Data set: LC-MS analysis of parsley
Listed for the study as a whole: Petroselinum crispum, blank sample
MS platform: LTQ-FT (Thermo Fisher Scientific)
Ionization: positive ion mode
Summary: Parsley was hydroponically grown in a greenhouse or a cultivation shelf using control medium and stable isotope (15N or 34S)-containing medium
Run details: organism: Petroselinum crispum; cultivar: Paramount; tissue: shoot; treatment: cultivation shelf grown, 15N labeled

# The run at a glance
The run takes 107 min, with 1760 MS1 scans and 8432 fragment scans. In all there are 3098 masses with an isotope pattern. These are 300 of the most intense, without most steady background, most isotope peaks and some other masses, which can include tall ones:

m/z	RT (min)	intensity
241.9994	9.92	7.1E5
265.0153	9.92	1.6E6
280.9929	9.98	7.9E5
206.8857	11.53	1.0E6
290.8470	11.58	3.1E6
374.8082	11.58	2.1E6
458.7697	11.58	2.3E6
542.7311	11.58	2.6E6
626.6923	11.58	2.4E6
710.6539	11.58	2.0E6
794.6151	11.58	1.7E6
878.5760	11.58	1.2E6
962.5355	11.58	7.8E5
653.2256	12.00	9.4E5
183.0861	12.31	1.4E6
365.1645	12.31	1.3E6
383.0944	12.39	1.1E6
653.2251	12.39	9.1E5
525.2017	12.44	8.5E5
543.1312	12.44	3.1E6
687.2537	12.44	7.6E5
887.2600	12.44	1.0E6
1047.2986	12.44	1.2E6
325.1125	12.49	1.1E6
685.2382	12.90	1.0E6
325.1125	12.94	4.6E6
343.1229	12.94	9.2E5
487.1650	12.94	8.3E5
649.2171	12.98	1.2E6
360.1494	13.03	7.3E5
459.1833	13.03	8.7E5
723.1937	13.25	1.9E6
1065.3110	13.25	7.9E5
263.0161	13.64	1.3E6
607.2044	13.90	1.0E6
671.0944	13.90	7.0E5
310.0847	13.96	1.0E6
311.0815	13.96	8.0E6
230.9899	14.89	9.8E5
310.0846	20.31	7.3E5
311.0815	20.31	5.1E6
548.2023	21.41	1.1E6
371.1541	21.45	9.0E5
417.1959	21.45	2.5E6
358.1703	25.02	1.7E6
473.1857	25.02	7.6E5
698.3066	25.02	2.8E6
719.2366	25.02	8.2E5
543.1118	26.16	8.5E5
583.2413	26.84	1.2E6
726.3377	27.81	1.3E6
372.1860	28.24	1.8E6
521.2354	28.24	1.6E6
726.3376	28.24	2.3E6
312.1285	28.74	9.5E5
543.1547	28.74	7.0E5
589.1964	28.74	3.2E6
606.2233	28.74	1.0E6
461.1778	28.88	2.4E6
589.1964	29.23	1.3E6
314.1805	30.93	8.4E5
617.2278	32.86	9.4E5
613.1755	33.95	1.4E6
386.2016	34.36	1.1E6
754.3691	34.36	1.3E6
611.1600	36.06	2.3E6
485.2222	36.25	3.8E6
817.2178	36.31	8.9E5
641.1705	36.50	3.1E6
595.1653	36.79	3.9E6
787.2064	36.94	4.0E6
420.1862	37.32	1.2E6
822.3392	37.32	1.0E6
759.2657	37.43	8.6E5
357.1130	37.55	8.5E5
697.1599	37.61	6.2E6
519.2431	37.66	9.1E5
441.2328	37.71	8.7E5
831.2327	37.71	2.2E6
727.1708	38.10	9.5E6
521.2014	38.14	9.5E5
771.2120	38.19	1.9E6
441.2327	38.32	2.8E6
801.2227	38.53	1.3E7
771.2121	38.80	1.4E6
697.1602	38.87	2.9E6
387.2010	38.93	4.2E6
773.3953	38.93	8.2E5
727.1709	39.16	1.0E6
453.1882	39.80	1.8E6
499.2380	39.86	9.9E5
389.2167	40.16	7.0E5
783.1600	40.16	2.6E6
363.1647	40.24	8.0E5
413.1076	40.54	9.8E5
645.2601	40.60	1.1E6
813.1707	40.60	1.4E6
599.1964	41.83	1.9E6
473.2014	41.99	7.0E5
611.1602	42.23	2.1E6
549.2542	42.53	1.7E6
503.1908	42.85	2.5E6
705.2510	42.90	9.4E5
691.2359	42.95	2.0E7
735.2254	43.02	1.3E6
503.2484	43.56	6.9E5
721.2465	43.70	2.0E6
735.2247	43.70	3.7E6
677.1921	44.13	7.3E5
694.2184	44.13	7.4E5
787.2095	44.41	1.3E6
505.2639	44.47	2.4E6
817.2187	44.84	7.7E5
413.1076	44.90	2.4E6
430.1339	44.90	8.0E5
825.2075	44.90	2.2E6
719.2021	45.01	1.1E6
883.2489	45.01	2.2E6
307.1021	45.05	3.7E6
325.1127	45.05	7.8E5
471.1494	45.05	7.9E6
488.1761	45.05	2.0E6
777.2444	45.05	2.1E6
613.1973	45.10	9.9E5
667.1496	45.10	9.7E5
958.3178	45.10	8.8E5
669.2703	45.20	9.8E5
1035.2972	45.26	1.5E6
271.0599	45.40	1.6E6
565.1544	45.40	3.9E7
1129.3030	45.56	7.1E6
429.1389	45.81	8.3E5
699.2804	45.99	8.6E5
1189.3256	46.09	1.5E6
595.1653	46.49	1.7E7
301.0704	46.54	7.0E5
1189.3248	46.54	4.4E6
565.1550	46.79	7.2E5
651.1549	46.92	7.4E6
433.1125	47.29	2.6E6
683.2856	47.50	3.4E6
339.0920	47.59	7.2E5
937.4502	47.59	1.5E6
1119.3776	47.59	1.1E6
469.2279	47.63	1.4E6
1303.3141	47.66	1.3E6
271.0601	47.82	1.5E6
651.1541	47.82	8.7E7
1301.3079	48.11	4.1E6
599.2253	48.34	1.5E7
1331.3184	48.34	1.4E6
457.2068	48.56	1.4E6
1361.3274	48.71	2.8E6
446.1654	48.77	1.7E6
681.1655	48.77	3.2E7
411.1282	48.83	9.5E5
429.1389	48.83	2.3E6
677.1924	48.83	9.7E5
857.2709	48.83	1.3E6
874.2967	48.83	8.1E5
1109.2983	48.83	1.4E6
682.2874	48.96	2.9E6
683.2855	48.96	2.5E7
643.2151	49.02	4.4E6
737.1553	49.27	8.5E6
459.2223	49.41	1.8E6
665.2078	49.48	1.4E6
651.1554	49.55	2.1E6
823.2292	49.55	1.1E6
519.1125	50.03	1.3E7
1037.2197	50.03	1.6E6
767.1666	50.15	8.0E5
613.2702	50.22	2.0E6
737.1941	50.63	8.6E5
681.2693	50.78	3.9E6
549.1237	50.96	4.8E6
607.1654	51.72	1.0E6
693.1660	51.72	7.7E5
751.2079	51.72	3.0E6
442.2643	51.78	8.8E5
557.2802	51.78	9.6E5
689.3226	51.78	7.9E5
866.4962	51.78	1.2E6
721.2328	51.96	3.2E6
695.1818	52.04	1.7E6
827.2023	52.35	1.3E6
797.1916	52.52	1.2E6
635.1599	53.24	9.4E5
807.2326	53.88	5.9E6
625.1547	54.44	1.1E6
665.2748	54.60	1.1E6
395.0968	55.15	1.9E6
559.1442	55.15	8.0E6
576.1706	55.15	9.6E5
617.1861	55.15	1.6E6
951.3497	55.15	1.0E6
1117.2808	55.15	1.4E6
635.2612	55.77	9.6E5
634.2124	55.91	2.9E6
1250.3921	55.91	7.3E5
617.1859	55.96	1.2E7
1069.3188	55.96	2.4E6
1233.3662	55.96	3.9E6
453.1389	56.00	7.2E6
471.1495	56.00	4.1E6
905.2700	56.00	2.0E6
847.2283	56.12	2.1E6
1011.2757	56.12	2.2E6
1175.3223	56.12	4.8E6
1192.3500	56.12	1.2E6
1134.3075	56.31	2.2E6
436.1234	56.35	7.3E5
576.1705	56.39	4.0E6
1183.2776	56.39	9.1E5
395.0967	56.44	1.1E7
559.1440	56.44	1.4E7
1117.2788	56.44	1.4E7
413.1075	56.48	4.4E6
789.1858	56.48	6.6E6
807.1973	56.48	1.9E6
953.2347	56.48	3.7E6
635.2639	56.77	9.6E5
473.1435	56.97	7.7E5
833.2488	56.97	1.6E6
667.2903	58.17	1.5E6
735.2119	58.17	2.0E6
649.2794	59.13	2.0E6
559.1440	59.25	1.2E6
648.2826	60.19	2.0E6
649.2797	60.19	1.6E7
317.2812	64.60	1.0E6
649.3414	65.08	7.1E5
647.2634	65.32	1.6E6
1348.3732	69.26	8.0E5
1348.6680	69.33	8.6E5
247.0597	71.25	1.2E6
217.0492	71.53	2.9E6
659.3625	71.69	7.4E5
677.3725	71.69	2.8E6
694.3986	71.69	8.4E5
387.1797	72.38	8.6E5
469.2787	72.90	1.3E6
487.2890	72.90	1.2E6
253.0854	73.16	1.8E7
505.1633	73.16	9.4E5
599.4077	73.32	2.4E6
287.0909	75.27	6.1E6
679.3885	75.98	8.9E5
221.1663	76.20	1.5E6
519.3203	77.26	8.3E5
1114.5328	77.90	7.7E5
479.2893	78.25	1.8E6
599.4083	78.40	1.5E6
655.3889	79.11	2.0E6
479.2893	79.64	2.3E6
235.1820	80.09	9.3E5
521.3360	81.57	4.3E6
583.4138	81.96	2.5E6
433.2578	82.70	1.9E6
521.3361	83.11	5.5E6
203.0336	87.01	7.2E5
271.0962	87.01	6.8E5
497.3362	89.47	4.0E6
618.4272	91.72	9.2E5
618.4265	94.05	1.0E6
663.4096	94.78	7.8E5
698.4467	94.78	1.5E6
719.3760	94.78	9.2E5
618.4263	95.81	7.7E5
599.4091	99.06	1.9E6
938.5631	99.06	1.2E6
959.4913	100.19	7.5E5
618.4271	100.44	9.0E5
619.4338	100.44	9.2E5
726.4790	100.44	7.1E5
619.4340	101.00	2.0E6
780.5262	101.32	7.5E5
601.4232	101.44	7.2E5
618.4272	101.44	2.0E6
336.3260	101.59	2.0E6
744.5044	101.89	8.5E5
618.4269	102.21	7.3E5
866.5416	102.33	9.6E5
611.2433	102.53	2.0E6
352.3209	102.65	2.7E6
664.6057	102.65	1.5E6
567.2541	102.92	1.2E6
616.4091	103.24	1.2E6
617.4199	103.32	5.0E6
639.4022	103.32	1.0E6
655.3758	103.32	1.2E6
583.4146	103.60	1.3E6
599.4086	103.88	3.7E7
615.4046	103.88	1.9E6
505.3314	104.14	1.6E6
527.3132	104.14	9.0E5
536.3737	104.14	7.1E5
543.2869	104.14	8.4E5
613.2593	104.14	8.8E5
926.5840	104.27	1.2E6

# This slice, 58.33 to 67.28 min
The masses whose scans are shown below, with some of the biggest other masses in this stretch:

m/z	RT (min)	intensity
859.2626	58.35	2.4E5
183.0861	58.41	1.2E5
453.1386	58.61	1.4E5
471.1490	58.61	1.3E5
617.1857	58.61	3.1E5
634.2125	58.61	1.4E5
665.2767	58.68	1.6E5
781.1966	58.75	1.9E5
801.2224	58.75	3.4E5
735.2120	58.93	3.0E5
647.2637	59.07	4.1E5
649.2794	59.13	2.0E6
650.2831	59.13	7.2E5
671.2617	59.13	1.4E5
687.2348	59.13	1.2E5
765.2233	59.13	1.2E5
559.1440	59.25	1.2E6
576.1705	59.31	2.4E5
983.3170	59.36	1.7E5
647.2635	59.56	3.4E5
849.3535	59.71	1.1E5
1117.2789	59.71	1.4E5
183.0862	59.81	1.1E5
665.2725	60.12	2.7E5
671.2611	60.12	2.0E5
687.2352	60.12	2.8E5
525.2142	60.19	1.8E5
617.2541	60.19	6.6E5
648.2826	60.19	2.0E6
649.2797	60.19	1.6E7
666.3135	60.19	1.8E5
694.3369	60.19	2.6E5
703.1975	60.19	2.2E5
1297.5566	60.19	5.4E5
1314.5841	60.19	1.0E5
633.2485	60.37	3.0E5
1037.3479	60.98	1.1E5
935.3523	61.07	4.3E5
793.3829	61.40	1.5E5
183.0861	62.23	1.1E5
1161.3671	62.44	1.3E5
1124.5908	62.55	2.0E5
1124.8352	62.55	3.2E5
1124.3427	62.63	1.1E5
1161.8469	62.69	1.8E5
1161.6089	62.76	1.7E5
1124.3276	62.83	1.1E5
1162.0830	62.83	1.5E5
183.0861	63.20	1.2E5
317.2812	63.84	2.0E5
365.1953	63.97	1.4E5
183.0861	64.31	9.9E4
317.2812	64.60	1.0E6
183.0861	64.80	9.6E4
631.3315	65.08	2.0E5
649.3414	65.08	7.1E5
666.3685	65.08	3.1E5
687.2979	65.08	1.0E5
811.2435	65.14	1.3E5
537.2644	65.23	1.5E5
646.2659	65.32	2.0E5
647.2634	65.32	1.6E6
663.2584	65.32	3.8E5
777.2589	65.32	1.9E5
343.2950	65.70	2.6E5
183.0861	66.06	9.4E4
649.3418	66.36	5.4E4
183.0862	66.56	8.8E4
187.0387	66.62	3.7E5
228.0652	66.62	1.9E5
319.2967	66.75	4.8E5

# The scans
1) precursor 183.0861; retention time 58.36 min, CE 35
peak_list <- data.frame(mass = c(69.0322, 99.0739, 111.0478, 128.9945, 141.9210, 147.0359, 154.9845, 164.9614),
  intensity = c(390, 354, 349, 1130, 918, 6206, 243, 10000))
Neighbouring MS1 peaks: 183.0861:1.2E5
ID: Tentative composition C6H15O6+. A better scan would help confirm this. Some main peaks are unassigned, so the spectrum may be mixed.

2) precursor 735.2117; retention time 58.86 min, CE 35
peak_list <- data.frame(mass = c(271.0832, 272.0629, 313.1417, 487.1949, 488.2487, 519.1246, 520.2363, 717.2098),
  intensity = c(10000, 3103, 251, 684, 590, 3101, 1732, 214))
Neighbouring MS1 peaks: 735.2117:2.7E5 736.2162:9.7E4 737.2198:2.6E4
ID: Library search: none. Tentative formulas, best first: C28H40N4O17P+, score 0.16.

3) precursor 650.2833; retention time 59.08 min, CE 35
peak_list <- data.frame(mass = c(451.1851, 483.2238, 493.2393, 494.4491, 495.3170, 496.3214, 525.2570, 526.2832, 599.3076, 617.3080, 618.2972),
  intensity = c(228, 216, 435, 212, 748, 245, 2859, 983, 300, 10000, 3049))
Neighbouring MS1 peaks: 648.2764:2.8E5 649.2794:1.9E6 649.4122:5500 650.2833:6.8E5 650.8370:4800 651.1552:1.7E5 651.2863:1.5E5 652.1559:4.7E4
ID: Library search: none. Tentative formulas, best first: C36H42F2N3O4S+, score 0.24.

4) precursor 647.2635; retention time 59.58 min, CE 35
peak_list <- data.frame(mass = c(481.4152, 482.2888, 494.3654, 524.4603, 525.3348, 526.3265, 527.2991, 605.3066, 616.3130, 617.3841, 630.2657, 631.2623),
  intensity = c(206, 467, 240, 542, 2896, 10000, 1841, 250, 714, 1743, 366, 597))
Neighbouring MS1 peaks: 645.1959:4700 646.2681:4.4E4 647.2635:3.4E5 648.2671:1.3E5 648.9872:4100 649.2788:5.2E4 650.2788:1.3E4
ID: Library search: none. Tentative formulas, best first: C35H44N4O2PS2+, score 0.14.

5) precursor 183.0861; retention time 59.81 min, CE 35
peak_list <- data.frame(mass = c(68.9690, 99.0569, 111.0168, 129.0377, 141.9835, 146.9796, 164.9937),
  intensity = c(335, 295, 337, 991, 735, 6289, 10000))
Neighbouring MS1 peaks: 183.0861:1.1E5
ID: Tentative composition C6H15O6+. A better scan would help confirm this. Some main peaks are unassigned, so the spectrum may be mixed.

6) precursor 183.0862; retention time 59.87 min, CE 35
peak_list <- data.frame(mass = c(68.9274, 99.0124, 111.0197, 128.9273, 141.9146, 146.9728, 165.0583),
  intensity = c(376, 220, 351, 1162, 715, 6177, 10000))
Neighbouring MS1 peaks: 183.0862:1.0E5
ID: Tentative composition C6H15O6+. A better scan would help confirm this. Some main peaks are unassigned, so the spectrum may be mixed.

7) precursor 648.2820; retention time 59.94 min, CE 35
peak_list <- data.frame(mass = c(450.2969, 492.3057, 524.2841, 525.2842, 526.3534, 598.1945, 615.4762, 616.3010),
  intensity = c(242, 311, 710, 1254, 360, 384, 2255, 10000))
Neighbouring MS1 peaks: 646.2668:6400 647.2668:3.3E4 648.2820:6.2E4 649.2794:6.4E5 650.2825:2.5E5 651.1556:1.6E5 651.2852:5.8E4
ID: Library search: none. No formula scored well.

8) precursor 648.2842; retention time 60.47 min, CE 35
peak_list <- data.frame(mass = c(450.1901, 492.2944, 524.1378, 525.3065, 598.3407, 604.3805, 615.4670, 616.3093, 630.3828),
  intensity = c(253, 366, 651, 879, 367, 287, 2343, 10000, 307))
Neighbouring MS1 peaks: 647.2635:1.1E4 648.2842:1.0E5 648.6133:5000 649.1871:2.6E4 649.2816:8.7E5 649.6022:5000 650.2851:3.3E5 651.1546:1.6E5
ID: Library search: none. No formula scored well.

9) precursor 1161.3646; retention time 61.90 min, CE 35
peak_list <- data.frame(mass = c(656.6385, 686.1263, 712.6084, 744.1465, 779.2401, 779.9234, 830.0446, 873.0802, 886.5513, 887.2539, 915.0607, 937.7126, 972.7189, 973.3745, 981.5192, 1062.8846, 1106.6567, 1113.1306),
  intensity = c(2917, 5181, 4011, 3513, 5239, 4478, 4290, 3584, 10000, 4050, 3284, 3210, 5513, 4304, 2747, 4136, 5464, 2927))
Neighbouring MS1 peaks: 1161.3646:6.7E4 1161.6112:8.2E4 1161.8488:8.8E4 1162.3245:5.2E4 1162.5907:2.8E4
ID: Tentative composition C54H65O28+. Some main peaks are unassigned, so the spectrum may be mixed. The spectrum may be mixed.

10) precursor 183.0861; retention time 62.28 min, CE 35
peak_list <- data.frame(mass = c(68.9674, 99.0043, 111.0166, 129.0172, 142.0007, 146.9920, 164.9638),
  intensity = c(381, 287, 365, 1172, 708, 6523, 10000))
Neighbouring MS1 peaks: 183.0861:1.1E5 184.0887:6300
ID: Tentative composition C6H15O6+. Some main peaks are unassigned, so the spectrum may be mixed.

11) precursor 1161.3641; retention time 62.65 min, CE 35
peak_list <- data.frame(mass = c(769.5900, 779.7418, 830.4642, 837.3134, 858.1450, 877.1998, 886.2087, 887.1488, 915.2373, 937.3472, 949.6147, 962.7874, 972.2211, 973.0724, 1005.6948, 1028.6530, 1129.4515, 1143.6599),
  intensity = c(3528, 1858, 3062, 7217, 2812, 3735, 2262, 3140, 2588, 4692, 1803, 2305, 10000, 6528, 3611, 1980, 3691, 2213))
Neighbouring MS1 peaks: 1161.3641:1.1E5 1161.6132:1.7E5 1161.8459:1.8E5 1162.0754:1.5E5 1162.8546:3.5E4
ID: Tentative composition C54H65O28+. Some main peaks are unassigned, so the spectrum may be mixed. The spectrum may be mixed.

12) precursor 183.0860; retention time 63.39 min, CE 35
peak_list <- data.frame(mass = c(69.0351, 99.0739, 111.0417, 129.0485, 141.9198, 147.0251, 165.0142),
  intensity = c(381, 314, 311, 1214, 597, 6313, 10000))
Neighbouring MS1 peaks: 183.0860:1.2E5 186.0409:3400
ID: Tentative composition C6H15O6+. Some main peaks are unassigned, so the spectrum may be mixed.

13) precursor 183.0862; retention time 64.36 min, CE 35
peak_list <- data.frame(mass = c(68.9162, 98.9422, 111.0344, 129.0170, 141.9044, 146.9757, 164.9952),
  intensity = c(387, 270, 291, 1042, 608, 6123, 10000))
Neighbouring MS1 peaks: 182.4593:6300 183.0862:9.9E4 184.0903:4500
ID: Tentative composition C6H15O6+. Some main peaks are unassigned, so the spectrum may be mixed.

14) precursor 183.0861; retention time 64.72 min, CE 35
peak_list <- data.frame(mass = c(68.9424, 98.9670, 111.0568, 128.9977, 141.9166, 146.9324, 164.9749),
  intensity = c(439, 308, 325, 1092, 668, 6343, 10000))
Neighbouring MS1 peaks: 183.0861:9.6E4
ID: Tentative composition C6H15O6+. A better scan would help confirm this. Some main peaks are unassigned, so the spectrum may be mixed.

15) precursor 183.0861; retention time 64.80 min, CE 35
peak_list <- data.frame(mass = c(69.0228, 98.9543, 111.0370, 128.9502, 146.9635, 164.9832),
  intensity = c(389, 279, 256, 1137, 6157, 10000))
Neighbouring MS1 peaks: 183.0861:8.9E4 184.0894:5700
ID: Tentative composition C6H15O6+. A better scan would help confirm this. Some main peaks are unassigned, so the spectrum may be mixed.

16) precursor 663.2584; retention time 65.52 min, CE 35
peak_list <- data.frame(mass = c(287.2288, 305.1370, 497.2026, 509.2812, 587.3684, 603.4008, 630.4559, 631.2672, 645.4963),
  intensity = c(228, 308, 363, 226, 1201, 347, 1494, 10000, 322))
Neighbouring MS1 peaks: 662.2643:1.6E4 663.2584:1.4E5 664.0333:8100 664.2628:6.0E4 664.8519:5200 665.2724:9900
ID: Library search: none. Tentative formulas, best first: C32H43N2O11S+, score 0.09.

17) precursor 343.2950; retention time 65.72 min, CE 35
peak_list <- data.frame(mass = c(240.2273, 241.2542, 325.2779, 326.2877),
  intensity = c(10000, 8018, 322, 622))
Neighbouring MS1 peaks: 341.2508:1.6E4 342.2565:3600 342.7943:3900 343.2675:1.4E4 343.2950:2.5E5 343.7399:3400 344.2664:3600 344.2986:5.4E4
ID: Tentative composition C19H39N2O3+. Some main peaks are unassigned, so the spectrum may be mixed.

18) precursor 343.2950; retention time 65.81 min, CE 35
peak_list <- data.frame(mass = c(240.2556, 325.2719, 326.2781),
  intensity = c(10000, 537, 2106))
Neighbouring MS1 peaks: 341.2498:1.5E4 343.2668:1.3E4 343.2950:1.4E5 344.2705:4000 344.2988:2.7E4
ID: Tentative composition C19H39N2O3+. (p = 0.89).
Ranked candidates for C19H38N2O3 [M+H]+: 26% Lauramidopropyl betaine, CCCCCCCCCCCC(=O)NCCC[N+](C)(C)CC(=O)[O-] | 74% none of these

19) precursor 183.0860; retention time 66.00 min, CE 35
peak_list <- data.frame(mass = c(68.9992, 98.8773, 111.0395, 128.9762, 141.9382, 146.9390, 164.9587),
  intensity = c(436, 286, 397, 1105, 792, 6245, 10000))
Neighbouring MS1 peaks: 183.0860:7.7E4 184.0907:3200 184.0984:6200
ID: Tentative composition C6H15O6+. A better scan would help confirm this. Some main peaks are unassigned, so the spectrum may be mixed.

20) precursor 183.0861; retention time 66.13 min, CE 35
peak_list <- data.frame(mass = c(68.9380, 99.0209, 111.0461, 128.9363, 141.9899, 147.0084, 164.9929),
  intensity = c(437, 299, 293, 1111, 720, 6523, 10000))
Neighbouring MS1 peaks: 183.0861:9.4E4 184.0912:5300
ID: Tentative composition C6H15O6+. A better scan would help confirm this. Some main peaks are unassigned, so the spectrum may be mixed.

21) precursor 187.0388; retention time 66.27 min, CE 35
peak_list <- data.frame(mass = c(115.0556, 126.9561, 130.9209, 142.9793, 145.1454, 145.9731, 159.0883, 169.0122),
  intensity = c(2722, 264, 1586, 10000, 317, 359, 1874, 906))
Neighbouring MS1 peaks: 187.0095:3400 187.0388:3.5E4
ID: Reads as inorganic or metal-containing ion. A better scan would help confirm this. (p = 0.78)

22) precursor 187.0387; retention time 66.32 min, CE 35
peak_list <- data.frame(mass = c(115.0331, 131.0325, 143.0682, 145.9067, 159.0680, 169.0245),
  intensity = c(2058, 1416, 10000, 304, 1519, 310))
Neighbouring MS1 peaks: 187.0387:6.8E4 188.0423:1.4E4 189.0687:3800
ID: Reads as inorganic or metal-containing ion. A better scan would help confirm this. (p = 0.78)

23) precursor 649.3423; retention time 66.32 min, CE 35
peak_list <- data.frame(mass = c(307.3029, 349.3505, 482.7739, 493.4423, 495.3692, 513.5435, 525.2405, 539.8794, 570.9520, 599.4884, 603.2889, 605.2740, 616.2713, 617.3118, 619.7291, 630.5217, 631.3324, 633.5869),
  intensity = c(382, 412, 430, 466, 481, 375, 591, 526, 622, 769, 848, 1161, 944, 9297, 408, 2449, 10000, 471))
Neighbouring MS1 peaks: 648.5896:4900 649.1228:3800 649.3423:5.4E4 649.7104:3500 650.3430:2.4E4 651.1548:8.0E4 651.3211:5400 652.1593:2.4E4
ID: Tentative composition C31H53O14+.

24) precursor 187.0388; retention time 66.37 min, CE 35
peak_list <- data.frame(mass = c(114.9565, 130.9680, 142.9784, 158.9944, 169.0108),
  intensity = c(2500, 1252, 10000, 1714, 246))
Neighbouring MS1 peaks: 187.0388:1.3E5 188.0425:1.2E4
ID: Reads as inorganic or metal-containing ion. (p = 0.80)

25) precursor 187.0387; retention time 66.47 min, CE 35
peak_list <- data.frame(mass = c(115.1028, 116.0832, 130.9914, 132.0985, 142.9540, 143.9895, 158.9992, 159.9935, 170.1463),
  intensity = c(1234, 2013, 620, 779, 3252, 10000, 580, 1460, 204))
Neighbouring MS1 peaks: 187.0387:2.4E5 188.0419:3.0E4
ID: Reads as inorganic or metal-containing ion. A better scan would help confirm this. (p = 0.78)

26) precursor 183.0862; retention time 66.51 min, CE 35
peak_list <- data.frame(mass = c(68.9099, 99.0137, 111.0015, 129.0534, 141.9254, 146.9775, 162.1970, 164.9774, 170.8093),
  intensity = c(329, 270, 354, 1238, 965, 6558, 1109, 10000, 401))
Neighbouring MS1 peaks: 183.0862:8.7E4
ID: Tentative composition C6H15O6+. A better scan would help confirm this. Some main peaks are unassigned, so the spectrum may be mixed.

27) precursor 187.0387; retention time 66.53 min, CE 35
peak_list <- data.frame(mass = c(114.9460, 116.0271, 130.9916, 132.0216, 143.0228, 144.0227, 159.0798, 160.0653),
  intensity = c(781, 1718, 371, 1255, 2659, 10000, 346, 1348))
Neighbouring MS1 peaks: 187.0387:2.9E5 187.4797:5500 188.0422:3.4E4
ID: Reads as inorganic or metal-containing ion. A better scan would help confirm this. (p = 0.78)

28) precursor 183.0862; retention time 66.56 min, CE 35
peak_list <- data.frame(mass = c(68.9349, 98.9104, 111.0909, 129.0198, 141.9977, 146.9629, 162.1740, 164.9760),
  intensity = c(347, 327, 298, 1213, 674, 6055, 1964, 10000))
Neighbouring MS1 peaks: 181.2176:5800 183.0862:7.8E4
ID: Tentative composition C6H15O6+. A better scan would help confirm this. Some main peaks are unassigned, so the spectrum may be mixed.

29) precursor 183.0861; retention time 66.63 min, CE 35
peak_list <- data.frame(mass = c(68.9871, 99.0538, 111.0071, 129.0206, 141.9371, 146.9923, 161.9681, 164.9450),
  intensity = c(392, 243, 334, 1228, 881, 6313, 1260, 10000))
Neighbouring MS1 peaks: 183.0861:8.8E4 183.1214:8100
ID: Tentative composition C6H15O6+. A better scan would help confirm this. Some main peaks are unassigned, so the spectrum may be mixed.

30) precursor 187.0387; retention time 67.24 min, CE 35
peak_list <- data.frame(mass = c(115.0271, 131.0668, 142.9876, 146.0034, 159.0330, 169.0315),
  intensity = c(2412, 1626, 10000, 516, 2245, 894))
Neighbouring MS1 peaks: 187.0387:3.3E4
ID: Reads as inorganic or metal-containing ion. A better scan would help confirm this. (p = 0.78)

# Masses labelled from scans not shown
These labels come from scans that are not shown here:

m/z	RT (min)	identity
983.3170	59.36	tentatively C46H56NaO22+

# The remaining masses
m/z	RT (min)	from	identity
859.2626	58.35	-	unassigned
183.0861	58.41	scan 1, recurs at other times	tentatively C6H15O6+ (the spectrum may be mixed) (perhaps background, or a peak's tail)
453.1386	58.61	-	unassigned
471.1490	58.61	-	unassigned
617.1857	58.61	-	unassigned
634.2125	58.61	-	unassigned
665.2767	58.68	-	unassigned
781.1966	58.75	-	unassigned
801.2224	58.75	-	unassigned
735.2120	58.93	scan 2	unassigned
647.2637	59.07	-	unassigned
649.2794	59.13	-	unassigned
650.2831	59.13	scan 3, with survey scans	probably an isotope peak of 649.2794
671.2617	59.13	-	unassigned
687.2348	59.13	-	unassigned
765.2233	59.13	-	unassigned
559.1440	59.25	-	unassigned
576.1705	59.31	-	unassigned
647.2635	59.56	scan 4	unassigned
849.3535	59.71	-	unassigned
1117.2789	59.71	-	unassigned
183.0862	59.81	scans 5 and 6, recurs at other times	tentatively C6H15O6+ (the spectrum may be mixed) (perhaps background, or a peak's tail)
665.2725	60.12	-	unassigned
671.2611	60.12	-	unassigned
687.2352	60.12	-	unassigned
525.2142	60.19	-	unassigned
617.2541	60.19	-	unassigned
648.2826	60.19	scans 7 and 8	unassigned
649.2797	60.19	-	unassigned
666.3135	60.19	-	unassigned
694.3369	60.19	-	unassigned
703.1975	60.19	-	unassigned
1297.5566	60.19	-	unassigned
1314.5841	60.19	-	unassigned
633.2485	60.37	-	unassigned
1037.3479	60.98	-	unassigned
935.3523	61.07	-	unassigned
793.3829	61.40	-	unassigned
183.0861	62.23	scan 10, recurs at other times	tentatively C6H15O6+ (the spectrum may be mixed) (perhaps background, or a peak's tail)
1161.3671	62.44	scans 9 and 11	tentatively C54H65O28+ (the spectrum may be mixed)
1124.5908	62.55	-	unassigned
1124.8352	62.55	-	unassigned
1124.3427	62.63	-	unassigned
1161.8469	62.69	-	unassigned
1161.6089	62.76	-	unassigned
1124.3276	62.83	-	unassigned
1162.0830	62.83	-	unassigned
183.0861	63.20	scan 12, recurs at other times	tentatively C6H15O6+ (the spectrum may be mixed) (perhaps background, or a peak's tail)
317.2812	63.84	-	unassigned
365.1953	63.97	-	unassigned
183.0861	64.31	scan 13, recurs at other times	tentatively C6H15O6+ (the spectrum may be mixed) (perhaps background, or a peak's tail)
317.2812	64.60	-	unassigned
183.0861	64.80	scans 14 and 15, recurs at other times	tentatively C6H15O6+ (the spectrum may be mixed) (perhaps background, or a peak's tail)
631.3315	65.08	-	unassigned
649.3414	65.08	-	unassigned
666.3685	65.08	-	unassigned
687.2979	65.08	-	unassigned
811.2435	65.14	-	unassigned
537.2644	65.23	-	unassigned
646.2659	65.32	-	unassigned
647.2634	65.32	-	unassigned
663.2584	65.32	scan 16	unassigned
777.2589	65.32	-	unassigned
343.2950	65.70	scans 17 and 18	tentatively C19H39N2O3+ (the spectrum may be mixed)
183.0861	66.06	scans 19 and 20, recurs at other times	tentatively C6H15O6+ (the spectrum may be mixed) (perhaps background, or a peak's tail)
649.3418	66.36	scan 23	tentatively C31H53O14+
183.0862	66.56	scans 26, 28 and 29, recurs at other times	tentatively C6H15O6+ (the spectrum may be mixed) (perhaps background, or a peak's tail)
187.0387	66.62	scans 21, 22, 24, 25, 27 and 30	probably an inorganic or metal-containing ion
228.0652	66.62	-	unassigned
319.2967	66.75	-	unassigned